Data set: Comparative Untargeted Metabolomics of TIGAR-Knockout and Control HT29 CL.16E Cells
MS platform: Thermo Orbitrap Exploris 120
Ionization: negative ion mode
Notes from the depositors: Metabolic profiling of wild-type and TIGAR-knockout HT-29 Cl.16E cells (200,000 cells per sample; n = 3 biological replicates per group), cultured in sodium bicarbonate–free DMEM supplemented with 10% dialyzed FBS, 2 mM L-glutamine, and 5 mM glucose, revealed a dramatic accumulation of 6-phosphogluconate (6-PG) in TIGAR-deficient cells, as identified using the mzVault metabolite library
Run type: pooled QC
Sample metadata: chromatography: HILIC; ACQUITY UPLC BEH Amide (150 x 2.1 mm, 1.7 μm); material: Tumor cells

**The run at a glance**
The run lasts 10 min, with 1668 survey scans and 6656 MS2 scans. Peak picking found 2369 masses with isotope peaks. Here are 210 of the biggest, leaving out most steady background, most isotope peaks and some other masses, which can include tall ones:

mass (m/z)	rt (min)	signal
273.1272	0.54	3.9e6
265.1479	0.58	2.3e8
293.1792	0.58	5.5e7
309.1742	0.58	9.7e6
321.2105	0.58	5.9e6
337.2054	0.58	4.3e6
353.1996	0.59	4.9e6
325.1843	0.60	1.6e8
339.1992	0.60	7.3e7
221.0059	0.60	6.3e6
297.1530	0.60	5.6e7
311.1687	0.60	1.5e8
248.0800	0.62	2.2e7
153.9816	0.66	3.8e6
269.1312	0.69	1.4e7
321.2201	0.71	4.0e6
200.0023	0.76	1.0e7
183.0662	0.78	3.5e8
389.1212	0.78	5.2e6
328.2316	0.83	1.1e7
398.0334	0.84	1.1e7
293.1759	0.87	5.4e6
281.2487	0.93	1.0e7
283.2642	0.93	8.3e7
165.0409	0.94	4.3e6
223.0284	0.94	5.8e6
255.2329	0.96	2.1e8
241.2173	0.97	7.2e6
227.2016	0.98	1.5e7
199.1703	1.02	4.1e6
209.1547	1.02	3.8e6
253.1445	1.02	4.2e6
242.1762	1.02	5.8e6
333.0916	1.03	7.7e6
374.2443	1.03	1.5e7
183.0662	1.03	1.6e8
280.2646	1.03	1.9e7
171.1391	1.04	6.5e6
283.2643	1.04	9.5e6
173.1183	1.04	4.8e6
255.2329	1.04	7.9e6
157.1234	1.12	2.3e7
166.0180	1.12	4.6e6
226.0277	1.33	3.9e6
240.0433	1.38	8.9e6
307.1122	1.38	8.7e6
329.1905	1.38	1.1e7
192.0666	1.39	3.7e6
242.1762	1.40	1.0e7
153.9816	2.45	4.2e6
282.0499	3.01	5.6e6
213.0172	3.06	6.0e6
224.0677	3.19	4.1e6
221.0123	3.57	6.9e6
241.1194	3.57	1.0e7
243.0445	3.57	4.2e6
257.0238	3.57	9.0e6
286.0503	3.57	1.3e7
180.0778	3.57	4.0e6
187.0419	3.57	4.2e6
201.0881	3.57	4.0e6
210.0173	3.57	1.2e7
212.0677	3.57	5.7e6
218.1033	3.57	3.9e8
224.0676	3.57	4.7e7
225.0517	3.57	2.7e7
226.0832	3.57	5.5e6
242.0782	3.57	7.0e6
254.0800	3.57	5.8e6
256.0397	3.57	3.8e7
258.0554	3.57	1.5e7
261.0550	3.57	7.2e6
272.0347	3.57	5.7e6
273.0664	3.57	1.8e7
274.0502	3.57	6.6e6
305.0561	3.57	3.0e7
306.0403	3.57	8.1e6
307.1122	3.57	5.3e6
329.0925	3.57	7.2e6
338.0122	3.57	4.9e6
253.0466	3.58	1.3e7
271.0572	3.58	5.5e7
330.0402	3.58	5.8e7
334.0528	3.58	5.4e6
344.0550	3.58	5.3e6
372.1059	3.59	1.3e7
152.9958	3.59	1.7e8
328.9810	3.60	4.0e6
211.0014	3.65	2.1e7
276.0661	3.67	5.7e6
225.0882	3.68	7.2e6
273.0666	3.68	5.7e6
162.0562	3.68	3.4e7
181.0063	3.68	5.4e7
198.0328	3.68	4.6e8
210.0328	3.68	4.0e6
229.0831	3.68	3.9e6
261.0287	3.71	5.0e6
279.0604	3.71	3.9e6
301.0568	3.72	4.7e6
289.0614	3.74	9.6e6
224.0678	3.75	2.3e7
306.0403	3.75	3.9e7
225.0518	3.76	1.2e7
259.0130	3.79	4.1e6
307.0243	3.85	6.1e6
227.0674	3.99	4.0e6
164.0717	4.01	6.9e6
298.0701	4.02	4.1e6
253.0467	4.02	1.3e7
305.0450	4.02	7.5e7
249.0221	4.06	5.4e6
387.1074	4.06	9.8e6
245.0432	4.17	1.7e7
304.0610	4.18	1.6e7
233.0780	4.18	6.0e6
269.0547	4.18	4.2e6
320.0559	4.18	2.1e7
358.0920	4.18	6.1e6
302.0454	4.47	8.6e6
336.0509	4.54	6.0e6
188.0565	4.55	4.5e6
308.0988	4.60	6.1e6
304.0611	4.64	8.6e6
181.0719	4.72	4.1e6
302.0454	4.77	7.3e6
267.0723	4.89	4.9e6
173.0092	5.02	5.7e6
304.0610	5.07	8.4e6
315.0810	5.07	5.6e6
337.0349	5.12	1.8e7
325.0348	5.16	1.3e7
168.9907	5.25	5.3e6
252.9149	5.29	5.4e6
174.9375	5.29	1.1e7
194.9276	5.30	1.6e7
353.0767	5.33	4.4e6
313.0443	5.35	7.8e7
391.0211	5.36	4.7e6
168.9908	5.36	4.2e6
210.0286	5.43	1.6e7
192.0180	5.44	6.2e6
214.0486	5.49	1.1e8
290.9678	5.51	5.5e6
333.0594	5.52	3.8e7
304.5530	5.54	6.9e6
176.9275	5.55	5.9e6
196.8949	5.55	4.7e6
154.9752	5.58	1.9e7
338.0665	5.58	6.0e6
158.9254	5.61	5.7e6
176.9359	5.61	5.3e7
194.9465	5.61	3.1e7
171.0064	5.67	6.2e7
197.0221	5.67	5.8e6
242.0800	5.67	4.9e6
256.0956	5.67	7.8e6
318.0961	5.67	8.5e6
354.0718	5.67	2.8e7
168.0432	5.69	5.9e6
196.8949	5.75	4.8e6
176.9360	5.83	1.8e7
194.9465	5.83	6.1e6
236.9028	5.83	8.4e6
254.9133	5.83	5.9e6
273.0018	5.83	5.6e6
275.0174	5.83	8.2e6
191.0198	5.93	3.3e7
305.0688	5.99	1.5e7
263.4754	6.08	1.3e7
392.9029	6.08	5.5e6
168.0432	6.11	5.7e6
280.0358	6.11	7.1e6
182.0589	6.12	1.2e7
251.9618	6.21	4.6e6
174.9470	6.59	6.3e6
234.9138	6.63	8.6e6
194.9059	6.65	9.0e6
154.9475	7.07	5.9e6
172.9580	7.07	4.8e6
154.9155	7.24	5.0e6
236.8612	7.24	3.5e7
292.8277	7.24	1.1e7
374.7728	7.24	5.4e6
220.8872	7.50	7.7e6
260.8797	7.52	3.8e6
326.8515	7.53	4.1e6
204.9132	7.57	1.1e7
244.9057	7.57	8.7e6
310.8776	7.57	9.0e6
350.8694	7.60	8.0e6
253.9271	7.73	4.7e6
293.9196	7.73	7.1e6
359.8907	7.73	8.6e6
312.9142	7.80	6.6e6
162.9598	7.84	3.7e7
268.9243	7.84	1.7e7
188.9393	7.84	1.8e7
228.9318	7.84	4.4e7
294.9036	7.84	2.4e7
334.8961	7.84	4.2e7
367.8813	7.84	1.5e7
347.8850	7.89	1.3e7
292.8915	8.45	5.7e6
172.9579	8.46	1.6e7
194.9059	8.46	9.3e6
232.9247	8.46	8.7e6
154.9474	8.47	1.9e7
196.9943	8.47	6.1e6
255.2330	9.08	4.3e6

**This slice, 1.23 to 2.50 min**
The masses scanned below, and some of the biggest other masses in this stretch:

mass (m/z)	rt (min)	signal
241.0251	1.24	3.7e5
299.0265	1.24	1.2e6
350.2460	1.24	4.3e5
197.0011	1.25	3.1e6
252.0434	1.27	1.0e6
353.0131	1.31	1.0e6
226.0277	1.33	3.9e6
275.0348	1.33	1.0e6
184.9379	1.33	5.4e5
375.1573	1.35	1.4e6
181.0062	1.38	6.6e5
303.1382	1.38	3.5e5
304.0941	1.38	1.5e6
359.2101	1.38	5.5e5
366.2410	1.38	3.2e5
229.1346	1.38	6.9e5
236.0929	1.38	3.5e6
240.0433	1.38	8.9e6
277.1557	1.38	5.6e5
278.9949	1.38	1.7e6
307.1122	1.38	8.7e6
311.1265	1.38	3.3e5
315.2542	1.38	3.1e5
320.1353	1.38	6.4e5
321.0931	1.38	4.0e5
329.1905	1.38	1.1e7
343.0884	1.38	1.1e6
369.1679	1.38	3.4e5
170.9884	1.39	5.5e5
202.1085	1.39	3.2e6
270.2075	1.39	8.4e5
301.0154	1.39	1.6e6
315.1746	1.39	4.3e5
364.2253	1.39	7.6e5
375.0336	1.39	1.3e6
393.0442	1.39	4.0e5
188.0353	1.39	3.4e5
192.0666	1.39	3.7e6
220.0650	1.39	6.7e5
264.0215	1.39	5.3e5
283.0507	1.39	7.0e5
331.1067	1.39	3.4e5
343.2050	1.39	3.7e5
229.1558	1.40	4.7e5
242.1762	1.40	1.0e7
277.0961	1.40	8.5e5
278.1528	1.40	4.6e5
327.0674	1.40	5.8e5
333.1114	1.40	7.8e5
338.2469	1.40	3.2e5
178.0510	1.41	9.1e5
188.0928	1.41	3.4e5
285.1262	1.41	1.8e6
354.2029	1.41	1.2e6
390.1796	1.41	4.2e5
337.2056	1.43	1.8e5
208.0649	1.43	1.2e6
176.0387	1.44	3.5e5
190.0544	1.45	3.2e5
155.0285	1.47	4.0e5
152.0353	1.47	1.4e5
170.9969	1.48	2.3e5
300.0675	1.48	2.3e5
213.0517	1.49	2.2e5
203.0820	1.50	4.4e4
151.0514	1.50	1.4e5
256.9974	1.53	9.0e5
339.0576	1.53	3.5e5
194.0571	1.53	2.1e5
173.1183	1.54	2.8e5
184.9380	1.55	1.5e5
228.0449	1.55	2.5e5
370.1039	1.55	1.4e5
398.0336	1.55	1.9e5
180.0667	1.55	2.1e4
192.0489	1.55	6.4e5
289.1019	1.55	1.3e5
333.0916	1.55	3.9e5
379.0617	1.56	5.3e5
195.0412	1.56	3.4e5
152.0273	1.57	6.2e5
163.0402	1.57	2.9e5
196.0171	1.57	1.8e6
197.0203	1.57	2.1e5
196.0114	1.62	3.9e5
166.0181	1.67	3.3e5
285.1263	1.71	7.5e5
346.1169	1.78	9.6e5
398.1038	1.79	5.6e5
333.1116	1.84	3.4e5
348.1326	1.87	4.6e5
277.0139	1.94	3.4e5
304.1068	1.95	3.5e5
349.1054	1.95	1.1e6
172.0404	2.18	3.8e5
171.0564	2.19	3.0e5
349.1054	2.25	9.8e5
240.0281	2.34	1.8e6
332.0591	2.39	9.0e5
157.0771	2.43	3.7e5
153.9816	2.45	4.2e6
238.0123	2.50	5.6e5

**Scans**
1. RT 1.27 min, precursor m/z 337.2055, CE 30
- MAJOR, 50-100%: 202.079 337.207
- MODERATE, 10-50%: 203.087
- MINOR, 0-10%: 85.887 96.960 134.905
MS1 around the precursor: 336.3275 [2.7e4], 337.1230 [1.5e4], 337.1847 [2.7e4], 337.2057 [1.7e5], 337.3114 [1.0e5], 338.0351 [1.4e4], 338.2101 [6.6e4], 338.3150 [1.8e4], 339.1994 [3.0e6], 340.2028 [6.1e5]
Probably not a sample metabolite as such: calcium adduct ion, CaC18H33O3-.

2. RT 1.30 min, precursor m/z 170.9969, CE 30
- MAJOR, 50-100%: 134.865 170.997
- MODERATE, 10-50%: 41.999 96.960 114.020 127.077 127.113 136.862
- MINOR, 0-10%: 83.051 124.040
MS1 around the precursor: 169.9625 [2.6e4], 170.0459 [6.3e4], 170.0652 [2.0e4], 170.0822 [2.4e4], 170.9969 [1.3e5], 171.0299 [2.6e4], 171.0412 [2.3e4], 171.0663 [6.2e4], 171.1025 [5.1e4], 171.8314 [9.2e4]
Best ion formula, uncertain: C3H7O6S-. The call may need more than this one scan. The spectrum may be mixed.

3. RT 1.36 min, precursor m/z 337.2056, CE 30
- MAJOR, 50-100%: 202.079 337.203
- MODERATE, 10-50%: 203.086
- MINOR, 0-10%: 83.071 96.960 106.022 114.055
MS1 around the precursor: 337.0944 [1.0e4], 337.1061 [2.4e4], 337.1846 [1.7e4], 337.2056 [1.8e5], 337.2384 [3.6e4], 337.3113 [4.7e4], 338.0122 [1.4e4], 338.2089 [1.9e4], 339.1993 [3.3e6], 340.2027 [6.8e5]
Probably not a sample metabolite as such: calcium adduct ion, CaC18H33O3-.

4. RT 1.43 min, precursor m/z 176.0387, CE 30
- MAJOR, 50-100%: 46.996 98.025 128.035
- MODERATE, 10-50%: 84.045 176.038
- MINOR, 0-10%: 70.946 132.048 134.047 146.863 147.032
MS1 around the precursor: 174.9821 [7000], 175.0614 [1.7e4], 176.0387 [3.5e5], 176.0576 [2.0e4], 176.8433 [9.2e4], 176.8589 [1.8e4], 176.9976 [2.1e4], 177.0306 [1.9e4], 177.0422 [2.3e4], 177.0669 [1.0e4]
N-formyl-l-methionine, C6H11NO3S, [M-H]-, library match (level 2). SMILES CSCCC(NC=O)C(=O)O A positional isomer or stereoisomer could give the same spectrum. Class: Organic acids and derivatives / Carboxylic acids and derivatives.
Peaks:
176.038: precursor
132.048: C5H10NOS- (loss of CO2)
128.035: C5H6NO3- (loss of CH4S)
98.025: C4H4NO2- (loss of C2H6OS)
84.045: C4H6NO- (loss of C2H4O2S)
46.996: CH3S- (loss of C5H7NO3)

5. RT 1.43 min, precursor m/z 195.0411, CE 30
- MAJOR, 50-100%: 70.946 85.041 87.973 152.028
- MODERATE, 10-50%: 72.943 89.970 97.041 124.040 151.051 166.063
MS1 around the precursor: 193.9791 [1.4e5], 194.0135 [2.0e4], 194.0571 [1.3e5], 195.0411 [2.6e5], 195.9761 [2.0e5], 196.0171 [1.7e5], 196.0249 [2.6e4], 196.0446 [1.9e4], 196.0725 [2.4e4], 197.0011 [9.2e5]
Composition C8H7N2O4-; not identified further. This ion alone may not settle the call. Some main peaks are unassigned, so the spectrum may be mixed.

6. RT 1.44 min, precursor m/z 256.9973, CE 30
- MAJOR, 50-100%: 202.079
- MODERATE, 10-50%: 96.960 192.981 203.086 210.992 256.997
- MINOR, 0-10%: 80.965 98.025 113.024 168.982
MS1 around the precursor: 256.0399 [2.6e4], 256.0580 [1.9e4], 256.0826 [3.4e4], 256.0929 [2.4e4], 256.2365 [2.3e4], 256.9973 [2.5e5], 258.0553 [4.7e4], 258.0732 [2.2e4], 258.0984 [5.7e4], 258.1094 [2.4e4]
Composition C6H9O9S-; not identified further. Some main peaks are unassigned, so the spectrum may be mixed.

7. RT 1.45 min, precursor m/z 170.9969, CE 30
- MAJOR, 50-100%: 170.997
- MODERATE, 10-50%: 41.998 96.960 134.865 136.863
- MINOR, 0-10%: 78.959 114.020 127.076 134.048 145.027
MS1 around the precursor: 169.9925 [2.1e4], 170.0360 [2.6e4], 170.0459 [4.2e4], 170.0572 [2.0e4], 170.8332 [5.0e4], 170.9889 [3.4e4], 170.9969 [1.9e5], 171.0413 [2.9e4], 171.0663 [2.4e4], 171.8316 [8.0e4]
Composition C3H7O6S-; not identified further. This ion alone may not settle the call.

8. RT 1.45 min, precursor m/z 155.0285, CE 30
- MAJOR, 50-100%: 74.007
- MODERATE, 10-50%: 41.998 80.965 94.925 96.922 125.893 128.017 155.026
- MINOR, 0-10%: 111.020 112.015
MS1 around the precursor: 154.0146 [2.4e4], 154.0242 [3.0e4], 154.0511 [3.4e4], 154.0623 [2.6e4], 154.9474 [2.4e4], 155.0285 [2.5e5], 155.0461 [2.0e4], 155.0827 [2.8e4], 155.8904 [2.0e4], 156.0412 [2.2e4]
Best ion formula, uncertain: C6H7N2OS-.
Peaks:
128.017: C5H6NOS- (loss of HCN)
74.007: C2H4NS- (loss of C4H3NO)
41.998: CNO- (loss of C5H7NS)

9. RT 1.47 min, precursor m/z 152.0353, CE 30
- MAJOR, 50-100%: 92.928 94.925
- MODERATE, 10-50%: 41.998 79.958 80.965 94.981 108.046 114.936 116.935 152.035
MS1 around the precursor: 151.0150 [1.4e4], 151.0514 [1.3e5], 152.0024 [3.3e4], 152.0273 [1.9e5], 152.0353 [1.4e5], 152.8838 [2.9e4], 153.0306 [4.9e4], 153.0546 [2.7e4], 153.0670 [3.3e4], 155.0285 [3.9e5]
Likely formula C7H7NO3 ([M-H]-, ion C7H6NO3-). Some main peaks are unassigned, so the spectrum may be mixed. The spectrum may be mixed.

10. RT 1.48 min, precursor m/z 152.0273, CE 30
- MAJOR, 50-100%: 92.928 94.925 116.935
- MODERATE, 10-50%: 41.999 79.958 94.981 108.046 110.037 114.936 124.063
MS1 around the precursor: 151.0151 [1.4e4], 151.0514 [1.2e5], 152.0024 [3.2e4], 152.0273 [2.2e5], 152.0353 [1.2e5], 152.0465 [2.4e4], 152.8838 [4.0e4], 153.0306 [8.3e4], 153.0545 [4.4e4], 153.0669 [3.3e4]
Reads as inorganic or metal-containing ion. The spectrum may be mixed.

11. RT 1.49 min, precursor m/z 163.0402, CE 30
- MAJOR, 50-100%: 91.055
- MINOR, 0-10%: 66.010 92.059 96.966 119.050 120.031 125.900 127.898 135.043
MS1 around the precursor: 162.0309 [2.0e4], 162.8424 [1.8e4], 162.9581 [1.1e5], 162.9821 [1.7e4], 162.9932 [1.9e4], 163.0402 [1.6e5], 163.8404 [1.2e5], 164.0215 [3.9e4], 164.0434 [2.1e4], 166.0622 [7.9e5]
Low-mass fragments fit 91.055 C7H7-. Candidate ion formulas, none certain: C9H7O3- 0.82. The first would be C9H8O3 as [M-H]-. The spectrum may be mixed.

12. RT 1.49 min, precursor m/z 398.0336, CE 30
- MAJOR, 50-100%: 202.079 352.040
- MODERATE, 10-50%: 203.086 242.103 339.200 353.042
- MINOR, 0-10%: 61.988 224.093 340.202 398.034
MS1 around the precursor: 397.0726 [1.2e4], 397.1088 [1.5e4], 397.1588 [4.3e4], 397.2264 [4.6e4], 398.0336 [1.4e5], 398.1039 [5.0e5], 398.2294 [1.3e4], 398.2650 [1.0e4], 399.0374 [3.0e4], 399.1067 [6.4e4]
Candidate ion formulas, none certain: C19H12NO7S- 0.54. The first would be C19H13NO7S as [M-H]-. The spectrum may be mixed.

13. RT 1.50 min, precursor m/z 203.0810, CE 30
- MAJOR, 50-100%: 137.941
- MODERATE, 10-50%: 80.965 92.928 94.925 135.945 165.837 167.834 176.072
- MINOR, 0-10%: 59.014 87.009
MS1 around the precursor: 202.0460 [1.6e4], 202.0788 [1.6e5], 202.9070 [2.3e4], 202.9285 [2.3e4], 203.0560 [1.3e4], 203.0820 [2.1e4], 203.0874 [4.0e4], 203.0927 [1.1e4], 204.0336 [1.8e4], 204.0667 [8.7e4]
Low-mass fragments fit 59.014 C2H3O2-. The spectrum may be mixed.

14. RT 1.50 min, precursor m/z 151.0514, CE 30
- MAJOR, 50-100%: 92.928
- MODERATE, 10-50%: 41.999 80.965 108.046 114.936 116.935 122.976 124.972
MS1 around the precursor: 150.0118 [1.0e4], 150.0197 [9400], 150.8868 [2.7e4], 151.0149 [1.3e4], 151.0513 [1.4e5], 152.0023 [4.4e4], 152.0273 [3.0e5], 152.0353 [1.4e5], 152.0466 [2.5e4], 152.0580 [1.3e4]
Likely formula C7H8N2O2 ([M-H]-, ion C7H7N2O2-). Some main peaks are unassigned, so the spectrum may be mixed.

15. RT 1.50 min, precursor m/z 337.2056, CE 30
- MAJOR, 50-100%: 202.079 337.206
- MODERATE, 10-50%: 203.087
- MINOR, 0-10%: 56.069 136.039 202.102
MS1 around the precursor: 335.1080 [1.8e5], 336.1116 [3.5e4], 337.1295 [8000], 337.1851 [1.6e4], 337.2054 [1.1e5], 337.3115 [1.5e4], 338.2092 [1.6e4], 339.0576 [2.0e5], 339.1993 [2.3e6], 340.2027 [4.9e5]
Probably not a sample metabolite as such: calcium adduct ion, CaC18H33O3-.

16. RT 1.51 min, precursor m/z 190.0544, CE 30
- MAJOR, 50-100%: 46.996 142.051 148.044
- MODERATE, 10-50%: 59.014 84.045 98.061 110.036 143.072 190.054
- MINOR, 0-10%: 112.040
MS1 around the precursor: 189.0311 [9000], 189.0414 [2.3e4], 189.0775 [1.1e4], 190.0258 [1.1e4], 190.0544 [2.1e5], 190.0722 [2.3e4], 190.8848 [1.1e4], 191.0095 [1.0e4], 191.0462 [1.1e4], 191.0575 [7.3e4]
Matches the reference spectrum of N-acetyl-dl-methionine. Formula C7H13NO3S, ion [M-H]-, structure OC(=O)C(CCSC)N=C(C)O.
Peaks:
190.054: precursor
148.044: C5H10NO2S- (loss of C2H2O)
142.051: C6H8NO3- (loss of CH4S)
98.061: C5H8NO- (loss of C2H4O2S)
84.045: C4H6NO- (loss of C3H6O2S)
46.996: CH3S- (loss of C6H9NO3)

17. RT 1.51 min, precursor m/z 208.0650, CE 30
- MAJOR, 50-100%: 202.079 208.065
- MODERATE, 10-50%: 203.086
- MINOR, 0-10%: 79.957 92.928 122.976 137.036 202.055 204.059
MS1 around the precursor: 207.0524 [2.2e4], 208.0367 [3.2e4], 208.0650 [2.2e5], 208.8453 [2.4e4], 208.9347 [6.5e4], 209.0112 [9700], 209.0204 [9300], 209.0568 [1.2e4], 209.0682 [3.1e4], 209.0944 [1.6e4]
Best ion formula, uncertain: C7H14NO4S-. Some main peaks are unassigned, so the spectrum may be mixed.

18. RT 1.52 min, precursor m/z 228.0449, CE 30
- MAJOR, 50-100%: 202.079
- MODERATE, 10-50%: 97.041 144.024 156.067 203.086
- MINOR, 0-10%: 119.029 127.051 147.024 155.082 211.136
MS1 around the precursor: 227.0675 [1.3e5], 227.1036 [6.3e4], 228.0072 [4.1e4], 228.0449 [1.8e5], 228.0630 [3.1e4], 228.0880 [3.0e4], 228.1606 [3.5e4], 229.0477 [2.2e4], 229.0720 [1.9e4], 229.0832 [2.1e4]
Low-mass fragments fit 127.051 C5H7N2O2-, 97.041 C4H5N2O-. The spectrum may be mixed.

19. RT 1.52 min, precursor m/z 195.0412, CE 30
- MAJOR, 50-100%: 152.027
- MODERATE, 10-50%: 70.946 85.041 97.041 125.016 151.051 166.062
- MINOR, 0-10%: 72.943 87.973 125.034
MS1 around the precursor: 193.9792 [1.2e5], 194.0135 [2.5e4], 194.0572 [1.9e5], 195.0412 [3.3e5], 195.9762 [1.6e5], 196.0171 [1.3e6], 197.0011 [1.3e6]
Best ion formula, uncertain: C8H7N2O4-. This ion alone may not settle the call. Some main peaks are unassigned, so the spectrum may be mixed.

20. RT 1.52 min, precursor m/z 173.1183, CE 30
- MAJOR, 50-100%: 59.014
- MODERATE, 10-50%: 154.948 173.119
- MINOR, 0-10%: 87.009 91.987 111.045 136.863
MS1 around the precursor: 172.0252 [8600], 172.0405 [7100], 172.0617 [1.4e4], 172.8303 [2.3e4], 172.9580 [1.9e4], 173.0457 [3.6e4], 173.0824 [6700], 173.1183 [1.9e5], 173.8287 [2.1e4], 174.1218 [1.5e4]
Likely formula C9H18O3 ([M-H]-, ion C9H17O3-).
Peaks:
173.119: precursor
111.045: C6H7O2-
87.009: C3H3O3- (loss of C6H14)
59.014: C2H3O2- (loss of C7H14O)

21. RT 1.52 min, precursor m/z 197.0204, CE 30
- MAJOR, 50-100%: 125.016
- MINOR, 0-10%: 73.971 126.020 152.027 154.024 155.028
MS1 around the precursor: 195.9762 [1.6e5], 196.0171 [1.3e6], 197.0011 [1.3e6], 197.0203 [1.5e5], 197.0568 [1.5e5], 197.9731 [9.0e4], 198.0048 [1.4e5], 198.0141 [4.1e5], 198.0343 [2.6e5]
Likely formula C9H8ClNO2 ([M-H]-, ion C9H7ClNO2-). What was isolated is the M+1 isotope of that ion. The spectrum may be mixed.

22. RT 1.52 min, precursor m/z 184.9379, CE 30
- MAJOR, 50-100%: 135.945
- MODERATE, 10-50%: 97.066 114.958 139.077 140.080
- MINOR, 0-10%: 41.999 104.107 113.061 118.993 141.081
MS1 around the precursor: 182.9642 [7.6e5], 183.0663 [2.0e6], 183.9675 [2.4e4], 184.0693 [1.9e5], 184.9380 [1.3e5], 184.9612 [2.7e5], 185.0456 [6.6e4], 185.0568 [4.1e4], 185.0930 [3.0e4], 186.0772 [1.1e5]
No confident match or formula. The spectrum may be mixed.

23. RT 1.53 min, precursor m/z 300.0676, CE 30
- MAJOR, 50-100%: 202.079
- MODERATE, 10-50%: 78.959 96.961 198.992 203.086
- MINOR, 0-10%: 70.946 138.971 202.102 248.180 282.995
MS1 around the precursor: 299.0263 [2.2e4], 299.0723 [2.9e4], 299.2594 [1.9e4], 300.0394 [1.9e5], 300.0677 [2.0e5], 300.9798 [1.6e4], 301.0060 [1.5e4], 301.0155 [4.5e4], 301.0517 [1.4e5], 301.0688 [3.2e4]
Candidate ion formulas, none certain: C12H16ClN3O2P- 0.42. The spectrum may be mixed.

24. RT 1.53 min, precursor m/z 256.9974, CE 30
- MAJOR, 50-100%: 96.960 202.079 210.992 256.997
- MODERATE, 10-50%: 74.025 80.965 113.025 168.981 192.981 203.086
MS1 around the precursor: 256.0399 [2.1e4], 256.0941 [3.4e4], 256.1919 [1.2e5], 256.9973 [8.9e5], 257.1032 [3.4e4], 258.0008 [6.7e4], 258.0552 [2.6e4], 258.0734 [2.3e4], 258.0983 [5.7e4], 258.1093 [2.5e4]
Composition C6H9O9S-; not identified further.
Peaks:
256.997: precursor
210.992: C5H7O7S- (loss of CH2O2)
192.981: C5H5O6S- (loss of CH2O2 + H2O)
168.981: C3H5O6S- (loss of C3H4O3)
113.025: C5H5O3- (loss of CH4O6S)
96.960: HO4S- (loss of C6H8O5)
80.965: HO3S- (loss of C6H8O6)

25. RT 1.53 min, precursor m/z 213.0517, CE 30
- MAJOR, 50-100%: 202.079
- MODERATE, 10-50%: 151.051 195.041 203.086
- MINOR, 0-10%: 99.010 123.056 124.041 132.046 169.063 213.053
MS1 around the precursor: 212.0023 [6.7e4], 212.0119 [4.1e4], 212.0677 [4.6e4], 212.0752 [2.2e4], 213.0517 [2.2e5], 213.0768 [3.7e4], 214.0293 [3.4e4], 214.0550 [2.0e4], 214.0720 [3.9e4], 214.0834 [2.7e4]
Neutral losses: H2O to 195.041. Low-mass fragments fit 123.056 C6H7N2O-.

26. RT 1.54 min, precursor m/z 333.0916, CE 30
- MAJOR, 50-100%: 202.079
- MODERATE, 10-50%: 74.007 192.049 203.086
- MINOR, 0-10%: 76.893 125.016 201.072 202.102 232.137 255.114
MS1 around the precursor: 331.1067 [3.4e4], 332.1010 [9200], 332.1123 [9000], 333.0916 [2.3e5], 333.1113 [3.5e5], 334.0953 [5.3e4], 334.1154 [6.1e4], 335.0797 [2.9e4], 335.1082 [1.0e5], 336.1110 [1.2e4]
Candidate ion formulas, none certain: C16H17N2O4S- 0.50. The first would be C16H18N2O4S as [M-H]-. Assuming C16H17N2O4S-: fragments: 192.049 C10H10NOS-, 74.007 C2H4NS-. The spectrum may be mixed.

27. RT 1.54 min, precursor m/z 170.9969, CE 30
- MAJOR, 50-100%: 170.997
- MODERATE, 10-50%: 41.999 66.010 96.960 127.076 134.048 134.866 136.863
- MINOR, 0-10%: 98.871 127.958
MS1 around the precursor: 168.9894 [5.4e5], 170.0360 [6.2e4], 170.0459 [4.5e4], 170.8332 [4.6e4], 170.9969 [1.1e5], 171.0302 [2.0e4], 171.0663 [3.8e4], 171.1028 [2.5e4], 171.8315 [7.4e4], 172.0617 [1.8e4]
Composition C3H7O6S-; not identified further. This ion alone may not settle the call. The spectrum may be mixed.

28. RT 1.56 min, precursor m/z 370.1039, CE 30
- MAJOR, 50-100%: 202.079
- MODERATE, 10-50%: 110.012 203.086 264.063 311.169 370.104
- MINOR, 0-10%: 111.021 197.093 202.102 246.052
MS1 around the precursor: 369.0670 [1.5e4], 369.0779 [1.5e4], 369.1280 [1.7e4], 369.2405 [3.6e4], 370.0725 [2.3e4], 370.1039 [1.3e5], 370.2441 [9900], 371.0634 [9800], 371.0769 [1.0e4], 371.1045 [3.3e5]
Not annotated.

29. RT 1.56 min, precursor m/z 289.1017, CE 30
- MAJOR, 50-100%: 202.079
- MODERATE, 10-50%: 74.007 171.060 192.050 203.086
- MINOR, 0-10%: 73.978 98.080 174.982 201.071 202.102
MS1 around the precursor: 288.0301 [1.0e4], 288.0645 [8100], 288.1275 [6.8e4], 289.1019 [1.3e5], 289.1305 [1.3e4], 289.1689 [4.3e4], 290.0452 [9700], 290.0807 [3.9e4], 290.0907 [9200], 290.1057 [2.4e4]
Best ion formula, uncertain: C15H17N2O2S-.

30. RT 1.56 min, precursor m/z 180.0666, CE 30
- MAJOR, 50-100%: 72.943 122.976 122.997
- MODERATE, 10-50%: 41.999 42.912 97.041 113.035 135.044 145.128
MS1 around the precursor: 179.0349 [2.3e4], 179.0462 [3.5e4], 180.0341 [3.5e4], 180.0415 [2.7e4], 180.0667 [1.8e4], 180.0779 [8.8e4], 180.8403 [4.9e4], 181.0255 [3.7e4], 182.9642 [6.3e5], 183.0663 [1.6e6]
Best ion formula, uncertain: C9H10NO3-. The spectrum may be mixed.

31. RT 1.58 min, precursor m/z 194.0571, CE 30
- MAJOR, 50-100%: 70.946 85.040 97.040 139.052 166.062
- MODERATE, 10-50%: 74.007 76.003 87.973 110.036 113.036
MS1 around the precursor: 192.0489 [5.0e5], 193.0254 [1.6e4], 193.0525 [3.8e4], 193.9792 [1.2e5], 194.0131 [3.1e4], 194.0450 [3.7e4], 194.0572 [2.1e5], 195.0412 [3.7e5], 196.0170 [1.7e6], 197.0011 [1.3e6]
Composition C8H8N3O3-; not identified further.
Peaks:
166.062: C7H8N3O2- (loss of CO)
139.052: C6H7N2O2- (loss of C2HNO)
113.036: C4H5N2O2- (loss of C4H3NO)
110.036: C4H4N3O- (loss of C4H4O2)
97.040: C4H5N2O- (loss of C4H3NO2)
85.040: C3H5N2O- (loss of C5H3NO2)
76.003: CH2NO3- (loss of C7H6N2)

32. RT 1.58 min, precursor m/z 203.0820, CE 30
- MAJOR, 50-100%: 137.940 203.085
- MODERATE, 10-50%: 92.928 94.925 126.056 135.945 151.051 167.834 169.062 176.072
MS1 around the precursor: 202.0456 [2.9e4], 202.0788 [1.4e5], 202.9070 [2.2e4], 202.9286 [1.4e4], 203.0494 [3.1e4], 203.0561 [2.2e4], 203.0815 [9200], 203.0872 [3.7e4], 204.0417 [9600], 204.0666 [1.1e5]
Best ion formula, uncertain: C11H11N2O2-. This scan alone may not settle the call. The spectrum may be mixed.

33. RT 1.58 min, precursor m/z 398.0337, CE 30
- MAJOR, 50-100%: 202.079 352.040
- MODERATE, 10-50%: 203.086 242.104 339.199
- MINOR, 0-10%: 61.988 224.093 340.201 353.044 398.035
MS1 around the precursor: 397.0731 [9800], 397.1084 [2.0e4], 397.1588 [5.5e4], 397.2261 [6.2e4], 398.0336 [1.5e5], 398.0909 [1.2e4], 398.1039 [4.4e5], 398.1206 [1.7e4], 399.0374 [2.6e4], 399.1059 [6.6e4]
Candidate ion formulas, none certain: C19H12NO7S- 0.18. The spectrum may be mixed.

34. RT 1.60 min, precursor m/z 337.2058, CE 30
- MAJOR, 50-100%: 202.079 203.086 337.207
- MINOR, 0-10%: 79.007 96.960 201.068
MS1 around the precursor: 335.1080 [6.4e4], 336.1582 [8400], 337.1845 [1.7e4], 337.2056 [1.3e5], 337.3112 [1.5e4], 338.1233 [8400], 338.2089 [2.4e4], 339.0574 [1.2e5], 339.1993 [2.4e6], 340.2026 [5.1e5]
Probably not a sample metabolite as such: calcium adduct ion, CaC18H33O3-.

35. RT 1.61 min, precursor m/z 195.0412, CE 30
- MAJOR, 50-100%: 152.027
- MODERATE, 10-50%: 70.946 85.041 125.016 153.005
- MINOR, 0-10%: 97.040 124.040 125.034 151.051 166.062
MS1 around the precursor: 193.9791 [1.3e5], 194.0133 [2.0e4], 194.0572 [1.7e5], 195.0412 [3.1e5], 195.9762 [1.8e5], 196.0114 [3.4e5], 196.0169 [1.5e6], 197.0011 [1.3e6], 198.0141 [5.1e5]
Best ion formula, uncertain: C8H7N2O4-. This ion alone may not settle the call. Some main peaks are unassigned, so the spectrum may be mixed.

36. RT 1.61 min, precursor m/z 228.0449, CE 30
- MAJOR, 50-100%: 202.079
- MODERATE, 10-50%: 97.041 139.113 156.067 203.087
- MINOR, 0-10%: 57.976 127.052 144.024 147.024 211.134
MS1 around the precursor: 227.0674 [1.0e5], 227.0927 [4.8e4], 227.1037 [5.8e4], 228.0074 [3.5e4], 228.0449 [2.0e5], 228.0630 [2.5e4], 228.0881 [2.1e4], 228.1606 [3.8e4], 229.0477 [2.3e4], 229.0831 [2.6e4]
Low-mass fragments fit 127.052 C5H7N2O2-, 97.041 C4H5N2O-.

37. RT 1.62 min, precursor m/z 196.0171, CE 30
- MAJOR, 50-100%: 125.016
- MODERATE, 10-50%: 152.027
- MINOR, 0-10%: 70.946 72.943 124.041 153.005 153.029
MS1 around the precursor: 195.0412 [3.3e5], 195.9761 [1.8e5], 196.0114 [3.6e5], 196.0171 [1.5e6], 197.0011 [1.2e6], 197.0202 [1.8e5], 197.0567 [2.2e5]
Likely formula C9H8ClNO2 ([M-H]-, ion C9H7ClNO2-).
Structure candidates for C9H8ClNO2 [M-H]-, most likely first:
3-(4-chlorophenyl)-2-iminopropanoic acid, N=C(Cc1ccc(Cl)cc1)C(=O)O 11%
O=C(O)C=NCc1ccc(Cl)cc1 (in silico) 10%
something else 79%
Peaks:
152.027: C8H7ClN- (loss of CO2)
125.016: C7H6Cl- (loss of C2HNO2)

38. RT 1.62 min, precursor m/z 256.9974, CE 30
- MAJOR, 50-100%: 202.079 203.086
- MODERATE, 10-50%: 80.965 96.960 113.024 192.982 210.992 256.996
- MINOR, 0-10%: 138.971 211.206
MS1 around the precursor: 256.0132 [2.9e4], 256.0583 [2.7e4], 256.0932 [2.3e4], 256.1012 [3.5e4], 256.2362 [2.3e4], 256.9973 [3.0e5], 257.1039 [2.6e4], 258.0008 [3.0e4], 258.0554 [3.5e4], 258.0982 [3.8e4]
Composition C6H9O9S-; not identified further. Some main peaks are unassigned, so the spectrum may be mixed.

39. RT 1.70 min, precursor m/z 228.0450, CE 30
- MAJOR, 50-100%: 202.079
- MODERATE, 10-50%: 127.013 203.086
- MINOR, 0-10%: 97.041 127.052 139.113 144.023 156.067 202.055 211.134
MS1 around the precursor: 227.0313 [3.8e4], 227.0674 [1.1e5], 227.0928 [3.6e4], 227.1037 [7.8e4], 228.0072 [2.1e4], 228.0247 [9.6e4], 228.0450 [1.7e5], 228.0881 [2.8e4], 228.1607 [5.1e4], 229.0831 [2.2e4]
Low-mass fragments fit 97.041 C4H5N2O-. The spectrum may be mixed.

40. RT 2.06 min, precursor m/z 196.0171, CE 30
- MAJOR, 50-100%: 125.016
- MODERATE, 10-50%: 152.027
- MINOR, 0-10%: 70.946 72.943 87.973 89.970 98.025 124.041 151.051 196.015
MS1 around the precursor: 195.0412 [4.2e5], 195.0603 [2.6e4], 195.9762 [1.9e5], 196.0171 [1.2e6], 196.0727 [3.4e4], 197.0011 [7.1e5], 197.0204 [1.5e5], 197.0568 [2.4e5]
Likely formula C9H8ClNO2 ([M-H]-, ion C9H7ClNO2-).
Structure candidates for C9H8ClNO2 [M-H]-, most likely first:
3-(4-chlorophenyl)-2-iminopropanoic acid, N=C(Cc1ccc(Cl)cc1)C(=O)O 11%
O=C(O)C=NCc1ccc(Cl)cc1 (in silico) 10%
something else 79%
Peaks:
196.015: precursor
152.027: C8H7ClN- (loss of CO2)
125.016: C7H6Cl- (loss of C2HNO2)
124.041: C6H6NO2- (loss of C3HCl)

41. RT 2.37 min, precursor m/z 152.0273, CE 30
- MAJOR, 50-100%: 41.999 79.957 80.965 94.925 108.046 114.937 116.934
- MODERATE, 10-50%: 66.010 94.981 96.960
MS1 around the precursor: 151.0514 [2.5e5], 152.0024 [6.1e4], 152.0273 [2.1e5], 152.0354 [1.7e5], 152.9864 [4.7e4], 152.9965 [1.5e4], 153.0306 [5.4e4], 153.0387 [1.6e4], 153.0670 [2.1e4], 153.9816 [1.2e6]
This mass peaks at the same time as that of scan 40, whose fragments include this mass, so it may be a piece formed before the scan. Without that clue: Reads as inorganic or metal-containing ion. The spectrum may be mixed.

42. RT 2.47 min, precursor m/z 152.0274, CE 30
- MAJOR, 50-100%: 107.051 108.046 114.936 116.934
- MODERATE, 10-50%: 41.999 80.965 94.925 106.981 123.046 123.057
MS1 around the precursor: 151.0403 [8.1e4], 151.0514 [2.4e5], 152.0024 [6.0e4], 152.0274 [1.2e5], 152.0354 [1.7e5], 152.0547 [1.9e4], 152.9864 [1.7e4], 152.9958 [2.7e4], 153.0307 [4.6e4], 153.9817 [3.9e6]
This mass peaks at the same time as that of scan 40, which has this ion among its fragments, so it may be a piece formed before the scan. Without that clue: Reads as inorganic or metal-containing ion. The spectrum may be mixed.

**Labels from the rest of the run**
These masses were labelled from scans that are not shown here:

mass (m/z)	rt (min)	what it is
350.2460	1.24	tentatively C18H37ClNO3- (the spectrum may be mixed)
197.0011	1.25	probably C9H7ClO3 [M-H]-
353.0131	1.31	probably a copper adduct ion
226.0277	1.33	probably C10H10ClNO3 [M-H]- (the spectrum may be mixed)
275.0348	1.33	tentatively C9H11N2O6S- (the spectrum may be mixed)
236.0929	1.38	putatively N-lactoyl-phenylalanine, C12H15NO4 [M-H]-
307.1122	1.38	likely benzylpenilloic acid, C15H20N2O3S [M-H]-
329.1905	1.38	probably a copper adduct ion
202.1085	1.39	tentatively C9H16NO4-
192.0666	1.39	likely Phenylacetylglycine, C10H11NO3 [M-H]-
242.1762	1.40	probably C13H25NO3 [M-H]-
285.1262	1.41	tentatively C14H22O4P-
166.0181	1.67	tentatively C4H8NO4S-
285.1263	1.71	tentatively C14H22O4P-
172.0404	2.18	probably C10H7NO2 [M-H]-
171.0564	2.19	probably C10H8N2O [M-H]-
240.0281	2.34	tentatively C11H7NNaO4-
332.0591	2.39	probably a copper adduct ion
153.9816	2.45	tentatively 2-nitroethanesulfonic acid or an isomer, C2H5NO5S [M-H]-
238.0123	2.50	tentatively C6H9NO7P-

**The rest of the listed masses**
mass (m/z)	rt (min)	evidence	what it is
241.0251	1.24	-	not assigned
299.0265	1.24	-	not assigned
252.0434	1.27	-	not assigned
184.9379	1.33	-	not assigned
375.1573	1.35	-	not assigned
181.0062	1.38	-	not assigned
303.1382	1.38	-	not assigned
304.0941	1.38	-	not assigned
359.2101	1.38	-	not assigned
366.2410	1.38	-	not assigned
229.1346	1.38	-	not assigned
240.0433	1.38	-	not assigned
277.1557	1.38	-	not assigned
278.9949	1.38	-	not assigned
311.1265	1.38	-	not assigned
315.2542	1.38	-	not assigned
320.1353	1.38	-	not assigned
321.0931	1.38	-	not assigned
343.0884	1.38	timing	probably [M+Cl]- of the molecule that gives 307.1122 (likely benzylpenilloic acid)
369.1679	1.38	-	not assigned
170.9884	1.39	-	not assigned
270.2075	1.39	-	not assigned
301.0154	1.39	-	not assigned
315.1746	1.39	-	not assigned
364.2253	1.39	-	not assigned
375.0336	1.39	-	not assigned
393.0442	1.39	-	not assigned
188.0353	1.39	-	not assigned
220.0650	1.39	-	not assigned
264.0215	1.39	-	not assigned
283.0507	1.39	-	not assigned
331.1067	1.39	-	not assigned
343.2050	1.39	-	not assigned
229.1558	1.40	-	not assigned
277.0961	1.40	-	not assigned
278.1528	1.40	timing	probably [M+Cl]- of the molecule that gives 242.1762 (C13H25NO3)
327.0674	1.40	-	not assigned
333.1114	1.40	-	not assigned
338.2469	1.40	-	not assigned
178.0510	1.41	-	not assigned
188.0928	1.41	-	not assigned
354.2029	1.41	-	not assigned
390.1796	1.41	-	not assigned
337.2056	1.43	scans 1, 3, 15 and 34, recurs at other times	probably a calcium adduct ion (perhaps background, or a peak's tail)
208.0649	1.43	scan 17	tentatively C7H14NO4S- (the spectrum may be mixed)
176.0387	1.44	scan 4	putatively N-formyl-l-methionine, C6H11NO3S [M-H]-
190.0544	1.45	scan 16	putatively N-acetyl-dl-methionine, C7H13NO3S [M-H]-
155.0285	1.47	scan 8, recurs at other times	tentatively C6H7N2OS- (perhaps background, or a peak's tail)
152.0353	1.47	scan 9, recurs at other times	probably C7H7NO3 [M-H]- (the spectrum may be mixed) (perhaps background, or a peak's tail)
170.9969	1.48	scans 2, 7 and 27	tentatively C3H7O6S- (the spectrum may be mixed)
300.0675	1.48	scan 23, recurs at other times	not assigned (perhaps background, or a peak's tail)
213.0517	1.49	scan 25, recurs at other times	not assigned (perhaps background, or a peak's tail)
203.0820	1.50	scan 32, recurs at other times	tentatively C11H11N2O2- (the spectrum may be mixed) (perhaps background, or a peak's tail)
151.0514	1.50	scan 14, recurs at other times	probably C7H8N2O2 [M-H]- (the spectrum may be mixed) (perhaps background, or a peak's tail)
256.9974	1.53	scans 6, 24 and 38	probably C6H9O9S- (the spectrum may be mixed)
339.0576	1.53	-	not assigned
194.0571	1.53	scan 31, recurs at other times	C8H8N3O3- (perhaps background, or a peak's tail)
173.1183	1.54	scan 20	probably C9H18O3 [M-H]-
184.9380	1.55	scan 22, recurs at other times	not assigned (perhaps background, or a peak's tail)
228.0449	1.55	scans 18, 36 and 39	not assigned
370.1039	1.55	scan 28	not assigned
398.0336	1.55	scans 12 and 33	not assigned
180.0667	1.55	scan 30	tentatively C9H10NO3- (the spectrum may be mixed)
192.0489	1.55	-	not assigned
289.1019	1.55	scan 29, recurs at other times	tentatively C15H17N2O2S- (perhaps background, or a peak's tail)
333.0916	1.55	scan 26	not assigned
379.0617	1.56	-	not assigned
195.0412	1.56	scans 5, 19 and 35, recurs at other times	probably C8H7N2O4- (the spectrum may be mixed) (perhaps background, or a peak's tail)
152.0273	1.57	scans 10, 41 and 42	probably an inorganic or metal-containing ion
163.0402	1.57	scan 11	not assigned
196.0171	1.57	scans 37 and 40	probably C9H8ClNO2 [M-H]-
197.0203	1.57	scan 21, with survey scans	probably an isotope peak of 196.0171
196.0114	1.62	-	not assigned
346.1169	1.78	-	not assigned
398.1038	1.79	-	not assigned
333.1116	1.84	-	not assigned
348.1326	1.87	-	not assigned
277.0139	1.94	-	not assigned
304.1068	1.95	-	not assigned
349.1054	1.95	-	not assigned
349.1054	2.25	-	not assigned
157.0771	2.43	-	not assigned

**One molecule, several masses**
- At 1.38 min, 2 masses probably come from one molecule, likely benzylpenilloic acid (C15H20N2O3S): 307.1122 [M-H]- and 343.0884 [M+Cl]-.
- At 1.40 min, 2 masses probably come from one molecule, C13H25NO3: 242.1762 [M-H]- and 278.1528 [M+Cl]-.